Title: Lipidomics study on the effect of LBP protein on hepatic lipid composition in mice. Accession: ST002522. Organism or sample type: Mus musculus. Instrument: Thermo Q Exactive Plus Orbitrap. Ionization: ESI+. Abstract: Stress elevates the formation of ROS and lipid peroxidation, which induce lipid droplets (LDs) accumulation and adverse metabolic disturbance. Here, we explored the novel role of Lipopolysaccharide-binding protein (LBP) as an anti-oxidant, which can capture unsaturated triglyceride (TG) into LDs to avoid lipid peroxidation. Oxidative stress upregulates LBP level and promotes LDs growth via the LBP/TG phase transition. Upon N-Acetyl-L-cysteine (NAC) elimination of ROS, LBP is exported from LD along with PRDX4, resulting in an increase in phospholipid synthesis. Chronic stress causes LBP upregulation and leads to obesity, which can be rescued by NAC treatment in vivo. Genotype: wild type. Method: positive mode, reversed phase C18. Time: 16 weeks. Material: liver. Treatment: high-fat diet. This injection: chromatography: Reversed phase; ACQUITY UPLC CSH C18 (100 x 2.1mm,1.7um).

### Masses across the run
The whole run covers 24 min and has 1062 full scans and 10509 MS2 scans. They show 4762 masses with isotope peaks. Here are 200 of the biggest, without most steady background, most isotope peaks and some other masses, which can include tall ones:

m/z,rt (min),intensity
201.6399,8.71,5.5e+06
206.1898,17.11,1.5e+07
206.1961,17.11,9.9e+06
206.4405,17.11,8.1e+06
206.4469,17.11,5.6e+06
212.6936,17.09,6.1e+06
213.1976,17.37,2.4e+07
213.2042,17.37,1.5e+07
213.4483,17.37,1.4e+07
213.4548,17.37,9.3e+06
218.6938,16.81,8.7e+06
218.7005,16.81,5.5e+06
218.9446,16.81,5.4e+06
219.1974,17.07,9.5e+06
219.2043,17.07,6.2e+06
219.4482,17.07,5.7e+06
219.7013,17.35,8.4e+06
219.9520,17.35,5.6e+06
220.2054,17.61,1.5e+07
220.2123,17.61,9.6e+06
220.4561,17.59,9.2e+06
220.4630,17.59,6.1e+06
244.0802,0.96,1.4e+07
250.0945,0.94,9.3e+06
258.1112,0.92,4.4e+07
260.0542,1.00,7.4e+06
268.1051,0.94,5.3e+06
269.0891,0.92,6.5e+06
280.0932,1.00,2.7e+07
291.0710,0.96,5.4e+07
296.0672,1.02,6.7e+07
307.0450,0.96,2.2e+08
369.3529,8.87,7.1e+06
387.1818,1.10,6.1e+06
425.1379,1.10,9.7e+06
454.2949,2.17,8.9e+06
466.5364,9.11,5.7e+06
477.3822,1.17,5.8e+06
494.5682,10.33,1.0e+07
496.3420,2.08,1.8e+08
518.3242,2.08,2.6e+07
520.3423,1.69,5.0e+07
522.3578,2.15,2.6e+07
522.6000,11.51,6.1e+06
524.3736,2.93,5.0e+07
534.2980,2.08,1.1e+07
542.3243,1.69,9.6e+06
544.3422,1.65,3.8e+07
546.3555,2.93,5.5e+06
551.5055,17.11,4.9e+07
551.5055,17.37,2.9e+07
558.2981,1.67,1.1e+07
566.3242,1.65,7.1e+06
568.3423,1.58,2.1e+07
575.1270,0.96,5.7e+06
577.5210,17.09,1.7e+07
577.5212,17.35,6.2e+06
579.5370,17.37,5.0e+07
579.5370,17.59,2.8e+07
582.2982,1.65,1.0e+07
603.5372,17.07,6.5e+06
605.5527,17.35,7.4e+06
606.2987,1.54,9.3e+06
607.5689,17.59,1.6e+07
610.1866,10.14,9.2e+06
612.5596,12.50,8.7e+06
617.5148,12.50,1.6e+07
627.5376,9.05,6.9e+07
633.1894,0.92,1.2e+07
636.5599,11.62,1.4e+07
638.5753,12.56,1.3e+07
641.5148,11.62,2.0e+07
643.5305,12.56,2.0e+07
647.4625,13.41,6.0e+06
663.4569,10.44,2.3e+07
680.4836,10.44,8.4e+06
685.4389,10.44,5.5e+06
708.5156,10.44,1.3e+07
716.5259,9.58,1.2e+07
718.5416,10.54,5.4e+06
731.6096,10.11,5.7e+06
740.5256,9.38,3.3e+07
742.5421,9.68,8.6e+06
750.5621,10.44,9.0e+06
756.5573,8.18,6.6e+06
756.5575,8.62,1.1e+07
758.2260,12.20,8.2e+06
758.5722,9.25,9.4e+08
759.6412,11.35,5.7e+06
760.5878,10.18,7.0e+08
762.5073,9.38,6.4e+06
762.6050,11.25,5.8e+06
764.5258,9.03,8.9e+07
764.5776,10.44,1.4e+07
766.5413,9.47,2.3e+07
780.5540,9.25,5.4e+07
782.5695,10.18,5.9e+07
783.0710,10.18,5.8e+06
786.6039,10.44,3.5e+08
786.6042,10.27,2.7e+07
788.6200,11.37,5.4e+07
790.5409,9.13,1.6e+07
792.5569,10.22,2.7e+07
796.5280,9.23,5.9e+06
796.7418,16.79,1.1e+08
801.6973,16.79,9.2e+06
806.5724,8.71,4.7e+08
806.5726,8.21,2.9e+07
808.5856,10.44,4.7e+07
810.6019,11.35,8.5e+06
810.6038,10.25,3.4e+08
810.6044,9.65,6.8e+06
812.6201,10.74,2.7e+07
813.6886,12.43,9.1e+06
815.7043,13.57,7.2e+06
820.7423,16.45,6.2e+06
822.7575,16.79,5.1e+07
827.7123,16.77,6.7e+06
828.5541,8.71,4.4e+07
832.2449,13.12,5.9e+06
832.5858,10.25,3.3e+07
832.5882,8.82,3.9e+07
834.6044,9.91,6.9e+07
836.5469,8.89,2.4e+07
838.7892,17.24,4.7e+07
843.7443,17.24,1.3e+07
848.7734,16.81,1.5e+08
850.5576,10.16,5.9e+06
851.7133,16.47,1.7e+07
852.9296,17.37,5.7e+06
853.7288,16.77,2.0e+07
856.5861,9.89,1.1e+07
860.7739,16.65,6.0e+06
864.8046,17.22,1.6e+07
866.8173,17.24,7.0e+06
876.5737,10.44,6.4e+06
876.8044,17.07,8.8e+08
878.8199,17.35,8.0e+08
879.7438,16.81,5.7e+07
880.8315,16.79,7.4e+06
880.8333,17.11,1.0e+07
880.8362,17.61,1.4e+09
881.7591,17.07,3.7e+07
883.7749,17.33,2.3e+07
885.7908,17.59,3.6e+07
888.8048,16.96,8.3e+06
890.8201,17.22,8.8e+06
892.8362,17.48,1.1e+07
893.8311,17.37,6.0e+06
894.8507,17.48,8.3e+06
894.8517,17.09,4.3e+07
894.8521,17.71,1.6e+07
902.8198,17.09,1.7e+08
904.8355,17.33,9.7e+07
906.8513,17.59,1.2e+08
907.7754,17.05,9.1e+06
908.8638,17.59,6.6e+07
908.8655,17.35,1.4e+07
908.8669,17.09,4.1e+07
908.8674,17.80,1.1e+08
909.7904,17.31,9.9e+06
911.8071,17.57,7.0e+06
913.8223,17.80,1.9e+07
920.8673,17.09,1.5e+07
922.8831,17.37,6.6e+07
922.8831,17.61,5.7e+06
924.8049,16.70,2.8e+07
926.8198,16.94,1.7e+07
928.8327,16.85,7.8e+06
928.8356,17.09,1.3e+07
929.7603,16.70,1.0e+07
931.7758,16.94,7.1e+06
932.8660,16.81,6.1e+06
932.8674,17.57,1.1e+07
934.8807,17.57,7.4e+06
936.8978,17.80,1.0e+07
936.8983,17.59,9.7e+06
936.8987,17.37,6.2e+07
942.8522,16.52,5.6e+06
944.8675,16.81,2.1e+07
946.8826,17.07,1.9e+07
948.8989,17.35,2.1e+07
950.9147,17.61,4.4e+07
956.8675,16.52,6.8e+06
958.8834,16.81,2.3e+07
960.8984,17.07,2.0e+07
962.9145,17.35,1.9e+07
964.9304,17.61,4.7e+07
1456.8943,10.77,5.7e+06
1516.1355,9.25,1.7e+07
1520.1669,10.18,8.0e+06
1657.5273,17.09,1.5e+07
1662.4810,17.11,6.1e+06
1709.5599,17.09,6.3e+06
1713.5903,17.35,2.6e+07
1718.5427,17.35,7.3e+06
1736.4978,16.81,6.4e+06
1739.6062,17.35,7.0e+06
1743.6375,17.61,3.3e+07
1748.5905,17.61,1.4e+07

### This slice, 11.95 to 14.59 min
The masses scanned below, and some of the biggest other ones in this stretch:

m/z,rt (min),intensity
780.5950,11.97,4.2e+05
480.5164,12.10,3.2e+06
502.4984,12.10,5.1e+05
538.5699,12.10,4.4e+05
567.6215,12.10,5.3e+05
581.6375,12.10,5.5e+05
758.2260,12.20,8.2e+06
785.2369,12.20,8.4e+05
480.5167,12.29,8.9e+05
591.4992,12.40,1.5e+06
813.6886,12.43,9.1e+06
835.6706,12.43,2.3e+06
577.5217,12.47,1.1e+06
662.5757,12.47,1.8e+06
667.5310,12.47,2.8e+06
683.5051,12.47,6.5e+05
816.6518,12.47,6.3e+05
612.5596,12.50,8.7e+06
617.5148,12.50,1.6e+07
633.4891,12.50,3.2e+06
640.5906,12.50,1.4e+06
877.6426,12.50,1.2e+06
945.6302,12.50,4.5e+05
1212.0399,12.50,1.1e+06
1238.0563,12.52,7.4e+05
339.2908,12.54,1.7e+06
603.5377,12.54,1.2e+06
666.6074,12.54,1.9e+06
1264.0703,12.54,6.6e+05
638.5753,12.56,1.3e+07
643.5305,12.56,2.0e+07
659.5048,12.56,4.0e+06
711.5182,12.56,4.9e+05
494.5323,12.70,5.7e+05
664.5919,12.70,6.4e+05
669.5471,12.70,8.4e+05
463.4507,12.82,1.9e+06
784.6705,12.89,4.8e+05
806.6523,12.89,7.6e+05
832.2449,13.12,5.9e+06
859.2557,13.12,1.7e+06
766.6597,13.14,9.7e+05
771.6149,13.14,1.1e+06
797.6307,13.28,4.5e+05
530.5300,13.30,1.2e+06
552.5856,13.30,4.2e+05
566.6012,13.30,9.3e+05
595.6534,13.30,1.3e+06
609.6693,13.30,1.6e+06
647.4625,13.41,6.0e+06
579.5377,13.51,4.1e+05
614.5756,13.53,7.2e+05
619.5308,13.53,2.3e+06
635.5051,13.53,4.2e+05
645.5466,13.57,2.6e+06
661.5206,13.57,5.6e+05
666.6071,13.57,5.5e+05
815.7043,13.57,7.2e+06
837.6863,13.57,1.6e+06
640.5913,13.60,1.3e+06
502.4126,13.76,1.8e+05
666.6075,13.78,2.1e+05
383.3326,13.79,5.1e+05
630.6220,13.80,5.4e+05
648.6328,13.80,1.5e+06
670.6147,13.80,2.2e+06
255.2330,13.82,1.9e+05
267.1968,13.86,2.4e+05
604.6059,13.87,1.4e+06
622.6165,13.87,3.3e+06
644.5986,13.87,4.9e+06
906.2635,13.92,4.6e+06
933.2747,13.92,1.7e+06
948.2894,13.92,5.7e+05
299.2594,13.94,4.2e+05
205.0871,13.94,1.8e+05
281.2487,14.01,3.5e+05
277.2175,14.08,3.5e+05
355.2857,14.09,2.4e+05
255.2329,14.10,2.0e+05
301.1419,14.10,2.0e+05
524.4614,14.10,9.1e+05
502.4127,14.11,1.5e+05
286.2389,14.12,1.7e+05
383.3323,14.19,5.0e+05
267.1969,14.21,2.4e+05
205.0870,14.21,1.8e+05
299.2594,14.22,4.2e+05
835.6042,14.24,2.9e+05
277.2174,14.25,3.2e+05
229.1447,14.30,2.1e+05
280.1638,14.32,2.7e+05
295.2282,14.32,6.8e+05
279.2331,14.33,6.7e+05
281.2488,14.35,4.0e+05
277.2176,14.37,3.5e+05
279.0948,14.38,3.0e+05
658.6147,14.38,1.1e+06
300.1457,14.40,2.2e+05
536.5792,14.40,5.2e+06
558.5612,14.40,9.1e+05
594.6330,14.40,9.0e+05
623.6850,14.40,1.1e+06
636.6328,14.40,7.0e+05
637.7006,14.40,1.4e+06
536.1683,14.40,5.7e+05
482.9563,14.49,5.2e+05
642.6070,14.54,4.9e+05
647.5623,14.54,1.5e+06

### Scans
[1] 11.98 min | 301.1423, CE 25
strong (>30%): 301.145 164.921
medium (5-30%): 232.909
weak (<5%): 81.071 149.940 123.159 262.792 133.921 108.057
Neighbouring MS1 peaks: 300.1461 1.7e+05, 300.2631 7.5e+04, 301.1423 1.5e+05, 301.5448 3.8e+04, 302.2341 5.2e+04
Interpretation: Composition C16H22NaO4+; not identified further. Another ion of the same compound would help confirm this. The spectrum may be mixed.

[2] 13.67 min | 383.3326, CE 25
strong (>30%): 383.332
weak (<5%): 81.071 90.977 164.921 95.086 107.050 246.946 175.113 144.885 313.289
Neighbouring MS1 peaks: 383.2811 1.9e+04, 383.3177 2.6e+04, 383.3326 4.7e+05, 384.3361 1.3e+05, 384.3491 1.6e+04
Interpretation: Composition C27H43O+; not identified further. Class: Steroids and steroid derivatives.
Chance of each structure:
- 3,5-cholestadien-7-one, CC(C)CCCC(C)C1CCC2C3C(=O)C=C4C=CCCC4(C)C3CCC12C as [M+H]+ (0.20)
- CC(C)CCCC(C)C1CCC2C3=CC=C4CC(=O)CCC4(C)C3CCC21C as [M+H]+ (0.12)
- 7-Oxocholesterol, CC(C)CCCC(C)C1CCC2C3C(=O)C=C4CC(O)CCC4(C)C3CCC12C as [M+H-H2O]+ (0.06)
- CC(C)CCCC(C)C1CCC2C3C(C=O)=C4C=CCCC4(C)C3CCC12C as [M+H]+ (0.05)
- CC(C)CCCC(C)C1CCC2C3CC(=O)C4=CC=CCC4(C)C3CCC12C as [M+H]+ (0.03)
- none of these (0.54)
Annotated peaks:
- 383.332 C27H43O+ (precursor)
- 175.113 C12H15O+
- 107.050 C7H7O+
- 95.086 C7H11+
- 81.071 C6H9+

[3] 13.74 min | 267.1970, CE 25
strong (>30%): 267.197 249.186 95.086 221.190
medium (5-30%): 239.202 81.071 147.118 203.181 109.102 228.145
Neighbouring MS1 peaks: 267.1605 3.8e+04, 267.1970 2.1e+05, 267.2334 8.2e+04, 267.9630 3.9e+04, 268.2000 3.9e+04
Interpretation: Composition C16H27O3+; not identified further.
Annotated peaks:
- 267.197 C16H27O3+ (precursor)
- 249.186 C16H25O2+ loss of H2O
- 239.202 C15H27O2+ loss of CO
- 203.181 C15H23+ loss of CH2O2 + H2O
- 147.118 C11H15+ loss of C5H12O3
- 109.102 C8H13+ loss of C8H14O3
- 95.086 C7H11+ loss of C9H16O3
- 81.071 C6H9+ loss of C10H18O3

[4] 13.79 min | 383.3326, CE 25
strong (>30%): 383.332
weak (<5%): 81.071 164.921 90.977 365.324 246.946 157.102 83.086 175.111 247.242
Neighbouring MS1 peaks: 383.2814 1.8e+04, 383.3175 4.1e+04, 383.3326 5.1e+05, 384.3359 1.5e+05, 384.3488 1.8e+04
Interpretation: Composition C27H43O+; not identified further.
Chance of each structure:
- 3,5-cholestadien-7-one, CC(C)CCCC(C)C1CCC2C3C(=O)C=C4C=CCCC4(C)C3CCC12C as [M+H]+ (0.20)
- CC(C)CCCC(C)C1CCC2C3=CC=C4CC(=O)CCC4(C)C3CCC21C as [M+H]+ (0.12)
- 7-Oxocholesterol, CC(C)CCCC(C)C1CCC2C3C(=O)C=C4CC(O)CCC4(C)C3CCC12C as [M+H-H2O]+ (0.06)
- CC(C)CCCC(C)C1CCC2C3C(C=O)=C4C=CCCC4(C)C3CCC12C as [M+H]+ (0.05)
- CC(C)CCCC(C)C1CCC2C3CC(=O)C4=CC=CCC4(C)C3CCC12C as [M+H]+ (0.03)
- none of these (0.54)
Annotated peaks:
- 383.332 C27H43O+ (precursor)
- 365.324 C27H41+ loss of H2O
- 157.102 C12H13+
- 83.086 C6H11+
- 81.071 C6H9+

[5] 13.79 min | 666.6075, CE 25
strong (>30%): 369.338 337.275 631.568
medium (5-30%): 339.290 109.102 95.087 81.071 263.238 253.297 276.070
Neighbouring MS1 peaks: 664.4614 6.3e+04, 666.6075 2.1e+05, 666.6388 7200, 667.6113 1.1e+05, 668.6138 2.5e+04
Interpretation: DG 18:2_20:0, C41H76O5, [M+NH4]+; diacylglycerol by its class-specific fragments. Double-bond positions are not determined.
Annotated peaks:
- 337.275 C21H37O3+
- 109.102 C8H13+
- 95.087 C7H11+
- 81.071 C6H9+

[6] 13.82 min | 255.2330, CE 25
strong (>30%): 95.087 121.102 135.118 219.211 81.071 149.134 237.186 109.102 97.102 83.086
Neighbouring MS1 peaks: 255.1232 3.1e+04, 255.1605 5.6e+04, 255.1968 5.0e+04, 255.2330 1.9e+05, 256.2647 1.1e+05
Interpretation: Composition C16H31O2+; not identified further. Class: Fatty Acyls.
Annotated peaks:
- 135.118 C10H15+
- 121.102 C9H13+
- 109.102 C8H13+ loss of C8H18O2
- 97.102 C7H13+ loss of C9H18O2
- 95.087 C7H11+ loss of C9H20O2
- 83.086 C6H11+ loss of C10H20O2
- 81.071 C6H9+ loss of C10H22O2

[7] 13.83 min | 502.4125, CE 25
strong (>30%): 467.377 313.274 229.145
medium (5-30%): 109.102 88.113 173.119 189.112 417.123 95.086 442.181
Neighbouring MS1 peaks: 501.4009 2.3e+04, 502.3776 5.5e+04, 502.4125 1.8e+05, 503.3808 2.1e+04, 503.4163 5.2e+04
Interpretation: Composition C28H56NO6+; not identified further.
Annotated peaks:
- 467.377 C28H51O5+ loss of H2O + NH3
- 229.145 C12H21O4+
- 173.119 C9H17O3+
- 109.102 C8H13+
- 95.086 C7H11+

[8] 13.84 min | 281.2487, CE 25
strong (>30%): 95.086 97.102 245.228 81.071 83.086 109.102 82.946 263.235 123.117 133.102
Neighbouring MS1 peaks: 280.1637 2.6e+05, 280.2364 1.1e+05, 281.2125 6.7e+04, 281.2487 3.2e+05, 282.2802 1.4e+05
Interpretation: Composition C18H33O2+; not identified further.
Annotated peaks:
- 245.228 C18H29+ loss of 2 H2O
- 133.102 C10H13+
- 123.117 C9H15+ loss of C9H18O2
- 109.102 C8H13+ loss of C10H20O2
- 97.102 C7H13+ loss of C11H20O2
- 95.086 C7H11+ loss of C11H22O2
- 83.086 C6H11+ loss of C12H22O2
- 81.071 C6H9+

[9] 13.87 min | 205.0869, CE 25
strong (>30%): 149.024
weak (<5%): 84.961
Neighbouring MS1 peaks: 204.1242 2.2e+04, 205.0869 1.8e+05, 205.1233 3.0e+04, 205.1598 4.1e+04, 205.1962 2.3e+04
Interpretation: Composition C12H13O3+; not identified further.
Annotated peaks:
- 149.024 C8H5O3+ loss of C4H8

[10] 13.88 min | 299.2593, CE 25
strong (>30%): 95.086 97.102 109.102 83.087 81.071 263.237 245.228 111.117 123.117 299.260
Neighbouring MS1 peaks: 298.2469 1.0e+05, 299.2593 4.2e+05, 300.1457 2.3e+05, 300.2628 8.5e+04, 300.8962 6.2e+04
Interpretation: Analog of FA 18:2; mass difference +18.0106, +H2O. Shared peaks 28, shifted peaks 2. Ion formula C18H35O3+. The scaffold is a hypothesis.
Annotated peaks:
- 299.260 C18H35O3+ (precursor)
- 245.228 C18H29+ loss of 3 H2O
- 123.117 C9H15+ loss of C9H20O3
- 111.117 C8H15+ loss of C10H20O3
- 109.102 C8H13+ loss of C10H22O3
- 97.102 C7H13+
- 95.086 C7H11+
- 83.087 C6H11+
- 81.071 C6H9+

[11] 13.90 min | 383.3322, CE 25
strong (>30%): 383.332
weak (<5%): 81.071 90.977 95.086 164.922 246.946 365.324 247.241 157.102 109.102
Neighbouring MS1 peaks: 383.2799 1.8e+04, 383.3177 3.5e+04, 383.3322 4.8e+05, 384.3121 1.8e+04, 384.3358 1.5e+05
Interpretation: Composition C27H43O+; not identified further. Class: Steroids and steroid derivatives.
Chance of each structure:
- 3,5-cholestadien-7-one, CC(C)CCCC(C)C1CCC2C3C(=O)C=C4C=CCCC4(C)C3CCC12C as [M+H]+ (0.21)
- CC(C)CCCC(C)C1CCC2C3=CC=C4CC(=O)CCC4(C)C3CCC21C as [M+H]+ (0.12)
- 7-Oxocholesterol, CC(C)CCCC(C)C1CCC2C3C(=O)C=C4CC(O)CCC4(C)C3CCC12C as [M+H-H2O]+ (0.06)
- CC(C)CCCC(C)C1CCC2C3C(C=O)=C4C=CCCC4(C)C3CCC12C as [M+H]+ (0.05)
- CC(C)CCCC(C)C1CCC2C3CC(=O)C4=CC=CCC4(C)C3CCC12C as [M+H]+ (0.03)
- none of these (0.53)
Annotated peaks:
- 383.332 C27H43O+ (precursor)
- 365.324 C27H41+ loss of H2O
- 157.102 C12H13+
- 109.102 C8H13+
- 95.086 C7H11+
- 81.071 C6H9+

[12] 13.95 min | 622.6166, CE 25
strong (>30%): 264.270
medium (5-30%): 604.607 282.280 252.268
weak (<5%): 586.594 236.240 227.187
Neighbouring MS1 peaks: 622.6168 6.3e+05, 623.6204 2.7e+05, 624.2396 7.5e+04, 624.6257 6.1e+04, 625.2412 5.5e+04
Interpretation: Level 3: Cer 18:1;O2/22:0 | C40H79NO3 | [M+H]+.
Annotated peaks:
- 604.607 C40H78NO2+ loss of H2O

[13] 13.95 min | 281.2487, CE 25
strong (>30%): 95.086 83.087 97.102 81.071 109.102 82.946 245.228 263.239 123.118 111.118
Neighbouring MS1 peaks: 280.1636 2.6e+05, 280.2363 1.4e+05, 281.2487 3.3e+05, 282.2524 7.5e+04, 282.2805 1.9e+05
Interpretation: Composition C18H33O2+; not identified further. Class: Fatty Acyls.
Annotated peaks:
- 263.239 C18H31O+ loss of H2O
- 245.228 C18H29+ loss of 2 H2O
- 123.118 C9H15+ loss of C9H18O2
- 111.118 C8H15+ loss of C10H18O2
- 109.102 C8H13+ loss of C10H20O2
- 97.102 C7H13+ loss of C11H20O2
- 95.086 C7H11+ loss of C11H22O2
- 83.087 C6H11+ loss of C12H22O2
- 81.071 C6H9+

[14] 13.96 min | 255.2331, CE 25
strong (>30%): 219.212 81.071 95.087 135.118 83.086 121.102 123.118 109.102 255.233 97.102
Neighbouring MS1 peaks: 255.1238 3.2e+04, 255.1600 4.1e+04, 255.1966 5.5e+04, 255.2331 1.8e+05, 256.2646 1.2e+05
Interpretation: Composition C16H31O2+; not identified further. Class: Fatty Acyls.
Annotated peaks:
- 255.233 C16H31O2+ (precursor)
- 219.212 C16H27+ loss of 2 H2O
- 135.118 C10H15+
- 123.118 C9H15+ loss of C7H16O2
- 121.102 C9H13+
- 109.102 C8H13+ loss of C8H18O2
- 97.102 C7H13+ loss of C9H18O2
- 95.087 C7H11+ loss of C9H20O2
- 83.086 C6H11+ loss of C10H20O2
- 81.071 C6H9+ loss of C10H22O2

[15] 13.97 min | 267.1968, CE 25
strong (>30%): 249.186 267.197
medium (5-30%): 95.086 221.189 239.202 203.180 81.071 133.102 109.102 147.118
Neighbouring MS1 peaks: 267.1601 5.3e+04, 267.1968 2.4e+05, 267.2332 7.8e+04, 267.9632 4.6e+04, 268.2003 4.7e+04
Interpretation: Composition C16H27O3+; not identified further.
Annotated peaks:
- 267.197 C16H27O3+ (precursor)
- 249.186 C16H25O2+ loss of H2O
- 239.202 C15H27O2+ loss of CO
- 203.180 C15H23+ loss of CH2O2 + H2O
- 147.118 C11H15+ loss of C5H12O3
- 133.102 C10H13+ loss of C6H14O3
- 109.102 C8H13+ loss of C8H14O3
- 95.086 C7H11+ loss of C9H16O3
- 81.071 C6H9+ loss of C10H18O3

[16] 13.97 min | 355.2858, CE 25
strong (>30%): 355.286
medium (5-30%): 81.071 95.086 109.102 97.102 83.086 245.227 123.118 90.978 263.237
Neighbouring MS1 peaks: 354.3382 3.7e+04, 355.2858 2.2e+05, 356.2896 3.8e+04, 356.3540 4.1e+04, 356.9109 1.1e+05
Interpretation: Composition C21H39O4+; not identified further.
Annotated peaks:
- 355.286 C21H39O4+ (precursor)
- 123.118 C9H15+
- 109.102 C8H13+
- 97.102 C7H13+
- 95.086 C7H11+
- 83.086 C6H11+
- 81.071 C6H9+

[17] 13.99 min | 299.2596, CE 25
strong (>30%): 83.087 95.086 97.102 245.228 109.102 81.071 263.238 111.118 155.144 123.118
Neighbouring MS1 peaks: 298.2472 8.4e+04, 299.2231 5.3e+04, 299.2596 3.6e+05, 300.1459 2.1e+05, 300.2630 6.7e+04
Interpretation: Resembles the [M+H]+ spectrum of FA 18:2 (m/z 281.2475); the precursor differs by +H2O. 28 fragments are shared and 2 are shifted. Ion formula C18H35O3+. The link is tentative.
Annotated peaks:
- 245.228 C18H29+ loss of 3 H2O
- 155.144 C10H19O+ loss of C8H16O2
- 123.118 C9H15+ loss of C9H20O3
- 111.118 C8H15+ loss of C10H20O3
- 109.102 C8H13+ loss of C10H22O3
- 97.102 C7H13+
- 95.086 C7H11+
- 83.087 C6H11+
- 81.071 C6H9+

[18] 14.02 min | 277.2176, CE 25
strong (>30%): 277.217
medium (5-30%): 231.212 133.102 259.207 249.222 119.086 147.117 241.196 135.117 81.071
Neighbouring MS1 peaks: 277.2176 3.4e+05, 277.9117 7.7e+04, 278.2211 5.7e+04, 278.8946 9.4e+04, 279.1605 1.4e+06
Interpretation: Composition C18H29O2+; not identified further.
Annotated peaks:
- 277.217 C18H29O2+ (precursor)
- 259.207 C18H27O+ loss of H2O
- 241.196 C18H25+ loss of 2 H2O
- 231.212 C17H27+ loss of CH2O2
- 147.117 C11H15+ loss of C7H14O2
- 135.117 C10H15+ loss of C8H14O2
- 133.102 C10H13+ loss of C8H16O2
- 119.086 C9H11+ loss of C9H18O2
- 81.071 C6H9+ loss of C12H20O2

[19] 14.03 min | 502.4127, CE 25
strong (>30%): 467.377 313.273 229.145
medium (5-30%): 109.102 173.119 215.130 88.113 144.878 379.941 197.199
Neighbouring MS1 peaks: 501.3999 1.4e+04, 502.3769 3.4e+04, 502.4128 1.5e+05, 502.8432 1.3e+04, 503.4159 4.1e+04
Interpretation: Best ion formula, uncertain: C28H56NO6+.
Annotated peaks:
- 467.377 C28H51O5+ loss of H2O + NH3
- 229.145 C12H21O4+
- 215.130 C11H19O4+
- 173.119 C9H17O3+
- 109.102 C8H13+

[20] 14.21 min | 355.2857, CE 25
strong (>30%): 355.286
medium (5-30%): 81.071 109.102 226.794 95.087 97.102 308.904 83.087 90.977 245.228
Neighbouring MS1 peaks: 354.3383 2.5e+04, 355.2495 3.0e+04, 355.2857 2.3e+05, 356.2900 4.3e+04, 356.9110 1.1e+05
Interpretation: Composition C21H39O4+; not identified further.
Annotated peaks:
- 355.286 C21H39O4+ (precursor)
- 245.228 C18H29+
- 109.102 C8H13+
- 97.102 C7H13+
- 95.087 C7H11+
- 83.087 C6H11+
- 81.071 C6H9+

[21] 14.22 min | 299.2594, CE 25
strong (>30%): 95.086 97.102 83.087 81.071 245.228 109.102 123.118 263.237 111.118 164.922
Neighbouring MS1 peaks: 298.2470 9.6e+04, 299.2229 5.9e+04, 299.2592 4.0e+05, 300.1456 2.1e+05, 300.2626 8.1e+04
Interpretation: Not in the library, but it fragments like FA 18:2 offset by +18.0106 = +H2O. 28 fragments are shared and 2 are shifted. That gives C18H35O3+. The formula is firmer than the structure.
Annotated peaks:
- 245.228 C18H29+ loss of 3 H2O
- 123.118 C9H15+ loss of C9H20O3
- 111.118 C8H15+ loss of C10H20O3
- 109.102 C8H13+ loss of C10H22O3
- 97.102 C7H13+
- 95.086 C7H11+
- 83.087 C6H11+
- 81.071 C6H9+

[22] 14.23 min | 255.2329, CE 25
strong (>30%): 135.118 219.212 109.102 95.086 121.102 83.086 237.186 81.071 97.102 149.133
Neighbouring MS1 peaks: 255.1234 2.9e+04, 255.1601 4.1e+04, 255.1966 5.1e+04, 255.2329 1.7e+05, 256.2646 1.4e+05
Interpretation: Composition C16H31O2+; not identified further.
Annotated peaks:
- 219.212 C16H27+ loss of 2 H2O
- 135.118 C10H15+
- 121.102 C9H13+
- 109.102 C8H13+ loss of C8H18O2
- 97.102 C7H13+ loss of C9H18O2
- 95.086 C7H11+ loss of C9H20O2
- 83.086 C6H11+ loss of C10H20O2
- 81.071 C6H9+ loss of C10H22O2

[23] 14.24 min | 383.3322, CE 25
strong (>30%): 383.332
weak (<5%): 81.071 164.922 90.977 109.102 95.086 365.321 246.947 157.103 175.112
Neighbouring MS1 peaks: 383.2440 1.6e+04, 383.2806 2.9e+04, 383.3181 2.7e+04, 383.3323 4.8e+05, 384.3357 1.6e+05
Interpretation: Composition C27H43O+; not identified further.
Chance of each structure:
- 3,5-cholestadien-7-one, CC(C)CCCC(C)C1CCC2C3C(=O)C=C4C=CCCC4(C)C3CCC12C as [M+H]+ (0.21)
- CC(C)CCCC(C)C1CCC2C3=CC=C4CC(=O)CCC4(C)C3CCC21C as [M+H]+ (0.12)
- 7-Oxocholesterol, CC(C)CCCC(C)C1CCC2C3C(=O)C=C4CC(O)CCC4(C)C3CCC12C as [M+H-H2O]+ (0.06)
- CC(C)CCCC(C)C1CCC2C3C(C=O)=C4C=CCCC4(C)C3CCC12C as [M+H]+ (0.05)
- CC(C)CCCC(C)C1CCC2C3CC(=O)C4=CC=CCC4(C)C3CCC12C as [M+H]+ (0.03)
- none of these (0.53)
Annotated peaks:
- 383.332 C27H43O+ (precursor)
- 157.103 C12H13+
- 109.102 C8H13+
- 95.086 C7H11+
- 81.071 C6H9+

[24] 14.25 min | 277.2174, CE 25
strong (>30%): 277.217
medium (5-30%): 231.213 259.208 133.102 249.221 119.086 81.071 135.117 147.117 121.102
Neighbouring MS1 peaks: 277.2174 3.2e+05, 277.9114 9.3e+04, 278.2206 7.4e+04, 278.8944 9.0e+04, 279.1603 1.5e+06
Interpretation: Composition C18H29O2+; not identified further.
Annotated peaks:
- 277.217 C18H29O2+ (precursor)
- 259.208 C18H27O+ loss of H2O
- 231.213 C17H27+ loss of CH2O2
- 147.117 C11H15+ loss of C7H14O2
- 135.117 C10H15+ loss of C8H14O2
- 133.102 C10H13+ loss of C8H16O2
- 121.102 C9H13+ loss of C9H16O2
- 119.086 C9H11+ loss of C9H18O2
- 81.071 C6H9+ loss of C12H20O2

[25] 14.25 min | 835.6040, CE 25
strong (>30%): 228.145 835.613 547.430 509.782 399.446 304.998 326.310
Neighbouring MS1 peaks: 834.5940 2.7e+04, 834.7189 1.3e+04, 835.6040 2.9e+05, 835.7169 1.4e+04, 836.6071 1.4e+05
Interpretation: Best ion formula, uncertain: C48H85NO8P+. The selected precursor is its M+1 isotope peak.

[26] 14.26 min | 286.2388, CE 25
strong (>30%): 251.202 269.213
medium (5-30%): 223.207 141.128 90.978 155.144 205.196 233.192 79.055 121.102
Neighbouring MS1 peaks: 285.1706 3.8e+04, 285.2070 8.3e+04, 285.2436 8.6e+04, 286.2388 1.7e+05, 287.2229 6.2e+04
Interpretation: C16H32NO3+; most likely C16H28O3 as [M+NH4]+. No structure assigned.
Annotated peaks:
- 269.213 C16H29O3+ loss of NH3
- 251.202 C16H27O2+ loss of H2O + NH3
- 233.192 C16H25O+ loss of 2 H2O + NH3
- 223.207 C15H27O+ loss of CH5NO2
- 205.196 C15H25+
- 155.144 C10H19O+ loss of C6H13NO2
- 141.128 C9H17O+ loss of C7H15NO2
- 121.102 C9H13+
- 79.055 C6H7+

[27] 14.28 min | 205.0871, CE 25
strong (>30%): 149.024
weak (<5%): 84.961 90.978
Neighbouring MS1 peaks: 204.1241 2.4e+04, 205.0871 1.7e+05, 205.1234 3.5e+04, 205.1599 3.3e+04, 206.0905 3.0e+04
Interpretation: Composition C12H13O3+; not identified further.
Chance of each structure for C12H14O4 [M+H-H2O]+:
- Diethyl phthalate, CCOC(=O)c1ccccc1C(=O)OCC (0.27)
- Monobutyl phthalate, CCCCOC(=O)c1ccccc1C(=O)O (0.04)
- none of these (0.69)
Annotated peaks:
- 149.024 C8H5O3+ loss of C4H8

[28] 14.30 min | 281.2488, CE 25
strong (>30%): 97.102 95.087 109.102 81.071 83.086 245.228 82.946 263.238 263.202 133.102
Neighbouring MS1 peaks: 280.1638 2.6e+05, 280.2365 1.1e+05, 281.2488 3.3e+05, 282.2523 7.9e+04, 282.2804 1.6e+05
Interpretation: Composition C18H33O2+; not identified further. Class: Fatty Acyls.
Annotated peaks:
- 245.228 C18H29+ loss of 2 H2O
- 133.102 C10H13+
- 109.102 C8H13+ loss of C10H20O2
- 97.102 C7H13+ loss of C11H20O2
- 95.087 C7H11+ loss of C11H22O2
- 83.086 C6H11+ loss of C12H22O2
- 81.071 C6H9+

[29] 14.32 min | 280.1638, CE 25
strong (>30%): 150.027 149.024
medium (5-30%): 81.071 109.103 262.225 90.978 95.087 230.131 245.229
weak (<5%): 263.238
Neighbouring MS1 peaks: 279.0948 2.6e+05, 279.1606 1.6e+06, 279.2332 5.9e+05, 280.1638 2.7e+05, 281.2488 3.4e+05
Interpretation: Composition C16H23O4+; not identified further. The selected precursor is its M+1 isotope peak.

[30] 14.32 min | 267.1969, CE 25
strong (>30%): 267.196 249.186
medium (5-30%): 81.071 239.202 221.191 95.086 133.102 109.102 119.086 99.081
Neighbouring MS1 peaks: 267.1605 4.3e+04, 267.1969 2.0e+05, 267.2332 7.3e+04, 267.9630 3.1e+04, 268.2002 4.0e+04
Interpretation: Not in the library, but it fragments like FA 18:2;O offset by -30.0470 = -C2H6. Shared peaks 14, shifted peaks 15. That gives C16H26O3 ([M+H]+). The scaffold is a hypothesis.
Annotated peaks:
- 267.196 C16H27O3+ (precursor)
- 249.186 C16H25O2+ loss of H2O
- 221.191 C15H25O+ loss of CH2O2
- 133.102 C10H13+ loss of C6H14O3
- 119.086 C9H11+ loss of C7H16O3
- 109.102 C8H13+ loss of C8H14O3
- 99.081 C6H11O+ loss of C10H16O2
- 95.086 C7H11+ loss of C9H16O3
- 81.071 C6H9+ loss of C10H18O3

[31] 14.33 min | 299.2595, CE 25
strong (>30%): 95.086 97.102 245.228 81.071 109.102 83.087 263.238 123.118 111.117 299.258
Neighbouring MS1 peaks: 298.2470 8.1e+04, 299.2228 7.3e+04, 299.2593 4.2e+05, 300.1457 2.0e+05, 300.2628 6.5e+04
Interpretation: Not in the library, but it fragments like FA 18:2 offset by +18.0106 = +H2O. 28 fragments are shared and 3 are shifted. That gives C18H35O3+. The formula is firmer than the structure.
Annotated peaks:
- 299.258 C18H35O3+ (precursor)
- 245.228 C18H29+ loss of 3 H2O
- 123.118 C9H15+ loss of C9H20O3
- 111.117 C8H15+ loss of C10H20O3
- 109.102 C8H13+ loss of C10H22O3
- 97.102 C7H13+
- 95.086 C7H11+
- 83.087 C6H11+
- 81.071 C6H9+

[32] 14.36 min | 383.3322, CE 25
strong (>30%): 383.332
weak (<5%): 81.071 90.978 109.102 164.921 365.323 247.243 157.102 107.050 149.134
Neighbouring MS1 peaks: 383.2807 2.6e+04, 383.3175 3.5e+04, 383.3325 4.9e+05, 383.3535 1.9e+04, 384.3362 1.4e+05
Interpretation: Composition C27H43O+; not identified further.
Chance of each structure:
- 3,5-cholestadien-7-one, CC(C)CCCC(C)C1CCC2C3C(=O)C=C4C=CCCC4(C)C3CCC12C as [M+H]+ (0.20)
- CC(C)CCCC(C)C1CCC2C3=CC=C4CC(=O)CCC4(C)C3CCC21C as [M+H]+ (0.12)
- 7-Oxocholesterol, CC(C)CCCC(C)C1CCC2C3C(=O)C=C4CC(O)CCC4(C)C3CCC12C as [M+H-H2O]+ (0.06)
- CC(C)CCCC(C)C1CCC2C3C(C=O)=C4C=CCCC4(C)C3CCC12C as [M+H]+ (0.05)
- CC(C)CCCC(C)C1CCC2C3CC(=O)C4=CC=CCC4(C)C3CCC12C as [M+H]+ (0.03)
- none of these (0.54)
Annotated peaks:
- 383.332 C27H43O+ (precursor)
- 365.323 C27H41+ loss of H2O
- 157.102 C12H13+
- 149.134 C11H17+
- 109.102 C8H13+
- 107.050 C7H7O+
- 81.071 C6H9+

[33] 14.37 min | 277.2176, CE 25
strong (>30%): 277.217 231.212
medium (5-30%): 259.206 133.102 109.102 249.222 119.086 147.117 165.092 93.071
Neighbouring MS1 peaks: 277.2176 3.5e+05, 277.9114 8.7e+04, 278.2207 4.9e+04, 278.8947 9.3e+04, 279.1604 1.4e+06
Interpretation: Composition C18H29O2+; not identified further.
Annotated peaks:
- 277.217 C18H29O2+ (precursor)
- 231.212 C17H27+ loss of CH2O2
- 165.092 C10H13O2+ loss of C8H16
- 147.117 C11H15+ loss of C7H14O2
- 133.102 C10H13+ loss of C8H16O2
- 119.086 C9H11+ loss of C9H18O2
- 109.102 C8H13+ loss of C10H16O2
- 93.071 C7H9+ loss of C11H20O2

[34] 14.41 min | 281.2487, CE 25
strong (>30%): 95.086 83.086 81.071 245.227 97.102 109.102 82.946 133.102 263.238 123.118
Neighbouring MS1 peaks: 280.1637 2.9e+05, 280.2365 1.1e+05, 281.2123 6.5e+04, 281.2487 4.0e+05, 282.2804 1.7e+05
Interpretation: Composition C18H33O2+; not identified further. Class: Fatty Acyls.
Annotated peaks:
- 133.102 C10H13+
- 123.118 C9H15+ loss of C9H18O2
- 109.102 C8H13+ loss of C10H20O2
- 97.102 C7H13+ loss of C11H20O2
- 95.086 C7H11+ loss of C11H22O2
- 83.086 C6H11+ loss of C12H22O2
- 81.071 C6H9+

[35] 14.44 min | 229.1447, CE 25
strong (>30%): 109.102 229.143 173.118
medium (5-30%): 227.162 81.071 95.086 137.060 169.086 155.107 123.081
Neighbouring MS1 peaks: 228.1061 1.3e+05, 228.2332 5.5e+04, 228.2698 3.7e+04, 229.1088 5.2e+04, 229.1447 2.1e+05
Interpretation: Ranked ion formulas (unconfirmed): C12H21O4+ 0.67. Top candidate: [M+H]+ of C12H20O4. Assuming C12H21O4+: fragment formulas: 173.118 C9H17O3+, 169.086 C9H13O3+, 155.107 C9H15O2+, 123.081 C8H11O+, 109.102 C8H13+, 95.086 C7H11+, 81.071 C6H9+.

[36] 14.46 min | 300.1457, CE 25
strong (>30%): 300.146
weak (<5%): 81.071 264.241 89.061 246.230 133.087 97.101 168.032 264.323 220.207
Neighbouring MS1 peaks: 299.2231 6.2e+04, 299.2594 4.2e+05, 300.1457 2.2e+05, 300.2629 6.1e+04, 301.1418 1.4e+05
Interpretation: Best ion formula, uncertain: C14H22NO6+. The call may need more than this one scan.

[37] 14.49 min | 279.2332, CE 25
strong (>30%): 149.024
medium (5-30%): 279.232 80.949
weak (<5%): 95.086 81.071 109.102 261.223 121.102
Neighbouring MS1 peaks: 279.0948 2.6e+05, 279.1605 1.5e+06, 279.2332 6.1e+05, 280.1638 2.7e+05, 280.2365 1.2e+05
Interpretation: Composition C18H31O2+; not identified further. Some main peaks are unassigned, so the spectrum may be mixed. The spectrum may be mixed.

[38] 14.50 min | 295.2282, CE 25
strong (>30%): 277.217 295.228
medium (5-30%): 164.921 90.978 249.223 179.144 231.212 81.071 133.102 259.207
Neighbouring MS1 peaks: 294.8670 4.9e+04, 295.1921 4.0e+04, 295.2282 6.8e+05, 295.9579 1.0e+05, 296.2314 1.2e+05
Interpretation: Composition C18H31O3+; not identified further.

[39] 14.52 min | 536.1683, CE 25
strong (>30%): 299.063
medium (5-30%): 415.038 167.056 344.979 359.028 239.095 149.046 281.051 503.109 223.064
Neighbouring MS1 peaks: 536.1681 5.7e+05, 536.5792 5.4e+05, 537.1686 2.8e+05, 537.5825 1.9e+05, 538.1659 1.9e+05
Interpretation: Likely siloxane background ion.

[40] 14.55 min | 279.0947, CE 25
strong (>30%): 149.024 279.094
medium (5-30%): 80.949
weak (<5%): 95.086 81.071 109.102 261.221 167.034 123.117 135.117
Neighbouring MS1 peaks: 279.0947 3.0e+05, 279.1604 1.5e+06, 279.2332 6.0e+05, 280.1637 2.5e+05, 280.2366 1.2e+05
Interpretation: Composition C18H16OP+; not identified further. Some main peaks are unassigned, so the spectrum may be mixed. The spectrum may be mixed.

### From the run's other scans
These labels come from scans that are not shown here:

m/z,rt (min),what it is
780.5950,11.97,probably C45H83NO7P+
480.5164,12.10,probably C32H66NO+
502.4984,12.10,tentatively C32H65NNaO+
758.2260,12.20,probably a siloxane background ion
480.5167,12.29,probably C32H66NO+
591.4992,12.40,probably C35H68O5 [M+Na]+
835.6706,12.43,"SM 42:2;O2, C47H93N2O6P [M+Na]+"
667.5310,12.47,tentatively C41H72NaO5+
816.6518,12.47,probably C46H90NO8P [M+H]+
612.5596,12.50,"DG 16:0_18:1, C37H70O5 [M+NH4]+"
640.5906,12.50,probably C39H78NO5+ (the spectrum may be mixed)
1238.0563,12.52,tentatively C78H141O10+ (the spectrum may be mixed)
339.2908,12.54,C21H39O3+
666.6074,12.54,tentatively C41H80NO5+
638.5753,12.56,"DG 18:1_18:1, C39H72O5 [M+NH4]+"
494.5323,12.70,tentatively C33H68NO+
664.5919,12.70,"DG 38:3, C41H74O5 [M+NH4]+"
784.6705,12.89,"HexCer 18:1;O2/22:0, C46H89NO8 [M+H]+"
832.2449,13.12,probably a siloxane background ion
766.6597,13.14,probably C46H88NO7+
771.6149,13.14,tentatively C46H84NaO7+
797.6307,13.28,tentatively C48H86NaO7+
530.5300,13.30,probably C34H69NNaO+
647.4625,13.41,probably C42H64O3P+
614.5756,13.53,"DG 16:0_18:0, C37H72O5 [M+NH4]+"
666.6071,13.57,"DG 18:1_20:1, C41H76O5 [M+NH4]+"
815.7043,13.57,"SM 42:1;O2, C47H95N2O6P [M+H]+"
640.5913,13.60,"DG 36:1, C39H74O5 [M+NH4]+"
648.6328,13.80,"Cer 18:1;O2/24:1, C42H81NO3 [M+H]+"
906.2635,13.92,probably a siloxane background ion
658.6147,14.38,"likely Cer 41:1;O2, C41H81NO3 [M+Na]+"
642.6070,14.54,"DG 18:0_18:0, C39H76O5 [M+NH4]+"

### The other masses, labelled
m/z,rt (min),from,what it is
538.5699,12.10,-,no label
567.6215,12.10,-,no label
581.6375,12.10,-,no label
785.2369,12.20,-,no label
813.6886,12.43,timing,probably [M+H]+ of the molecule that gives 835.6706 (SM 42:2;O2)
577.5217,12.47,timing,probably [M+H-H2O]+ of the molecule that gives 612.5596 (DG 16:0_18:1)
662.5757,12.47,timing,probably [M+NH4]+ of the molecule that gives 667.5310 (tentatively C41H72O5)
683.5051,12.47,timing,probably [M+K]+ of the molecule that gives 667.5310 (tentatively C41H72O5)
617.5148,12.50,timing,probably [M+Na]+ of the molecule that gives 612.5596 (DG 16:0_18:1)
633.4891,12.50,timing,probably [M+K]+ of the molecule that gives 612.5596 (DG 16:0_18:1)
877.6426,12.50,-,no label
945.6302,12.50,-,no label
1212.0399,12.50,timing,probably [2M+Na]+ of the molecule that gives 612.5596 (DG 16:0_18:1)
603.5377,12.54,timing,probably [M+H-H2O]+ of the molecule that gives 638.5753 (DG 18:1_18:1)
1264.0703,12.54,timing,probably [2M+Na]+ of the molecule that gives 638.5753 (DG 18:1_18:1)
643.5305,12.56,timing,probably [M+Na]+ of the molecule that gives 638.5753 (DG 18:1_18:1)
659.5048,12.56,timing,probably [M+K]+ of the molecule that gives 638.5753 (DG 18:1_18:1)
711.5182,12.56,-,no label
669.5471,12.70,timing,probably [M+Na]+ of the molecule that gives 664.5919 (DG 38:3)
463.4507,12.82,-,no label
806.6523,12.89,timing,probably [M+Na]+ of the molecule that gives 784.6705 (HexCer 18:1;O2/22:0)
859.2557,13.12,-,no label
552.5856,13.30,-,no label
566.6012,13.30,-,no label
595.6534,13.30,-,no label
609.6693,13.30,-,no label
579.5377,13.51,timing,probably [M+H-H2O]+ of the molecule that gives 614.5756 (DG 16:0_18:0)
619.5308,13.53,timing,probably [M+Na]+ of the molecule that gives 614.5756 (DG 16:0_18:0)
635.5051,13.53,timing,probably [M+K]+ of the molecule that gives 614.5756 (DG 16:0_18:0)
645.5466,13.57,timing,probably [M+Na]+ of the molecule that gives 640.5913 (DG 36:1)
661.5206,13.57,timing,probably [M+K]+ of the molecule that gives 640.5913 (DG 36:1)
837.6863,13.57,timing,probably [M+Na]+ of the molecule that gives 815.7043 (SM 42:1;O2)
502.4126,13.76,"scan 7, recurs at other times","C28H56NO6+ (perhaps background, or a peak's tail)"
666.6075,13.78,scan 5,"DG 18:2_20:0, C41H76O5 [M+NH4]+"
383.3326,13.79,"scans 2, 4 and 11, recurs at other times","C27H43O+ (perhaps background, or a peak's tail)"
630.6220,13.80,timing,probably [M+H-H2O]+ of the molecule that gives 648.6328 (Cer 18:1;O2/24:1)
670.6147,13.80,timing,probably [M+Na]+ of the molecule that gives 648.6328 (Cer 18:1;O2/24:1)
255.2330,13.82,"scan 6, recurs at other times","C16H31O2+ (perhaps background, or a peak's tail)"
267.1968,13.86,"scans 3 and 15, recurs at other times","C16H27O3+ (perhaps background, or a peak's tail)"
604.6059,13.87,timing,probably [M+H-H2O]+ of the molecule that gives 622.6165 (Cer 18:1;O2/22:0)
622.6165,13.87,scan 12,"Cer 18:1;O2/22:0, C40H79NO3 [M+H]+"
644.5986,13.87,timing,probably [M+Na]+ of the molecule that gives 622.6165 (Cer 18:1;O2/22:0)
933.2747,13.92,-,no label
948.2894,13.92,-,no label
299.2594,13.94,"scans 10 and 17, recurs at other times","C18H35O3+ (perhaps background, or a peak's tail)"
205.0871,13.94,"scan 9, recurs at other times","C12H13O3+ (perhaps background, or a peak's tail)"
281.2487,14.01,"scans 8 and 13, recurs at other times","C18H33O2+ (perhaps background, or a peak's tail)"
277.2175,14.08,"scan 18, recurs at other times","C18H29O2+ (perhaps background, or a peak's tail)"
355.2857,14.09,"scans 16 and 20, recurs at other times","C21H39O4+ (perhaps background, or a peak's tail)"
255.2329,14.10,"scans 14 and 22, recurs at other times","C16H31O2+ (perhaps background, or a peak's tail)"
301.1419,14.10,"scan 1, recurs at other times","probably C16H22NaO4+ (the spectrum may be mixed) (perhaps background, or a peak's tail)"
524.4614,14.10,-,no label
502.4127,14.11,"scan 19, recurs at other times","tentatively C28H56NO6+ (perhaps background, or a peak's tail)"
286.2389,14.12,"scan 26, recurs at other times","probably C16H28O3 [M+NH4]+ (perhaps background, or a peak's tail)"
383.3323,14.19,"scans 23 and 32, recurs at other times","C27H43O+ (perhaps background, or a peak's tail)"
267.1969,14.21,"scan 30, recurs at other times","probably C16H26O3 [M+H]+ (perhaps background, or a peak's tail)"
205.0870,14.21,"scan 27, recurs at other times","C12H13O3+ (perhaps background, or a peak's tail)"
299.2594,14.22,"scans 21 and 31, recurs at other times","C18H35O3+ (perhaps background, or a peak's tail)"
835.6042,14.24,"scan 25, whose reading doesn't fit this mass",no label
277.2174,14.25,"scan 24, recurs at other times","C18H29O2+ (perhaps background, or a peak's tail)"
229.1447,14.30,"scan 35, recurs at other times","no label (perhaps background, or a peak's tail)"
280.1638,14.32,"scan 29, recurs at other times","perhaps an isotope peak of C16H23O4+ (perhaps background, or a peak's tail)"
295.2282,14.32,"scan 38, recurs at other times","probably C18H31O3+ (perhaps background, or a peak's tail)"
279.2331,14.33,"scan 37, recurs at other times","probably C18H31O2+ (the spectrum may be mixed) (perhaps background, or a peak's tail)"
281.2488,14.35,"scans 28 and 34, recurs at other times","C18H33O2+ (perhaps background, or a peak's tail)"
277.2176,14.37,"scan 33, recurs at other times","C18H29O2+ (perhaps background, or a peak's tail)"
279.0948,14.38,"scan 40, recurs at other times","probably C18H16OP+ (the spectrum may be mixed) (perhaps background, or a peak's tail)"
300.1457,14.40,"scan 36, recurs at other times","tentatively C14H22NO6+ (perhaps background, or a peak's tail)"
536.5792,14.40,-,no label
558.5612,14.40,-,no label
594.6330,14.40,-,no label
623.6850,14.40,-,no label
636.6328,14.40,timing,probably [M+H]+ of the molecule that gives 658.6147 (likely Cer 41:1;O2)
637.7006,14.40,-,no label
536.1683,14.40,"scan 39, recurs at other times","probably a siloxane background ion (perhaps background, or a peak's tail)"
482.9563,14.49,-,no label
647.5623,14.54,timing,probably [M+Na]+ of the molecule that gives 642.6070 (DG 18:0_18:0)

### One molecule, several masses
- At 12.43 min, 2 masses probably come from one molecule, SM 42:2;O2 (C47H93N2O6P): 835.6706 [M+Na]+ and 813.6886 [M+H]+.
- At 12.47 min, 3 masses probably come from one molecule, C41H72O5: 667.5310 [M+Na]+, 662.5757 [M+NH4]+ and 683.5051 [M+K]+.
- At 12.50 min, 5 masses probably come from one molecule, DG 16:0_18:1 (C37H70O5): 612.5596 [M+NH4]+, 617.5148 [M+Na]+, 633.4891 [M+K]+, 577.5217 [M+H-H2O]+ and 1212.0399 [2M+Na]+.
- At 12.56 min, 5 masses probably come from one molecule, DG 18:1_18:1 (C39H72O5): 638.5753 [M+NH4]+, 643.5305 [M+Na]+, 659.5048 [M+K]+, 603.5377 [M+H-H2O]+ and 1264.0703 [2M+Na]+.
- At 12.70 min, 2 masses probably come from one molecule, DG 38:3 (C41H74O5): 664.5919 [M+NH4]+ and 669.5471 [M+Na]+.
- At 12.89 min, 2 masses probably come from one molecule, HexCer 18:1;O2/22:0 (C46H89NO8): 784.6705 [M+H]+ and 806.6523 [M+Na]+.
- At 13.53 min, 4 masses probably come from one molecule, DG 16:0_18:0 (C37H72O5): 614.5756 [M+NH4]+, 619.5308 [M+Na]+, 635.5051 [M+K]+ and 579.5377 [M+H-H2O]+.
- At 13.57 min, 2 masses probably come from one molecule, SM 42:1;O2 (C47H95N2O6P): 815.7043 [M+H]+ and 837.6863 [M+Na]+.
- At 13.60 min, 3 masses probably come from one molecule, DG 36:1 (C39H74O5): 640.5913 [M+NH4]+, 645.5466 [M+Na]+ and 661.5206 [M+K]+.
- At 13.80 min, 3 masses probably come from one molecule, Cer 18:1;O2/24:1 (C42H81NO3): 648.6328 [M+H]+, 670.6147 [M+Na]+ and 630.6220 [M+H-H2O]+.
- At 13.87 min, 3 masses probably come from one molecule, Cer 18:1;O2/22:0 (C40H79NO3): 622.6165 [M+H]+, 644.5986 [M+Na]+ and 604.6059 [M+H-H2O]+.
- At 14.38 min, 2 masses probably come from one molecule, likely Cer 41:1;O2 (C41H81NO3): 658.6147 [M+Na]+ and 636.6328 [M+H]+.
- At 14.54 min, 2 masses probably come from one molecule, DG 18:0_18:0 (C39H76O5): 642.6070 [M+NH4]+ and 647.5623 [M+Na]+.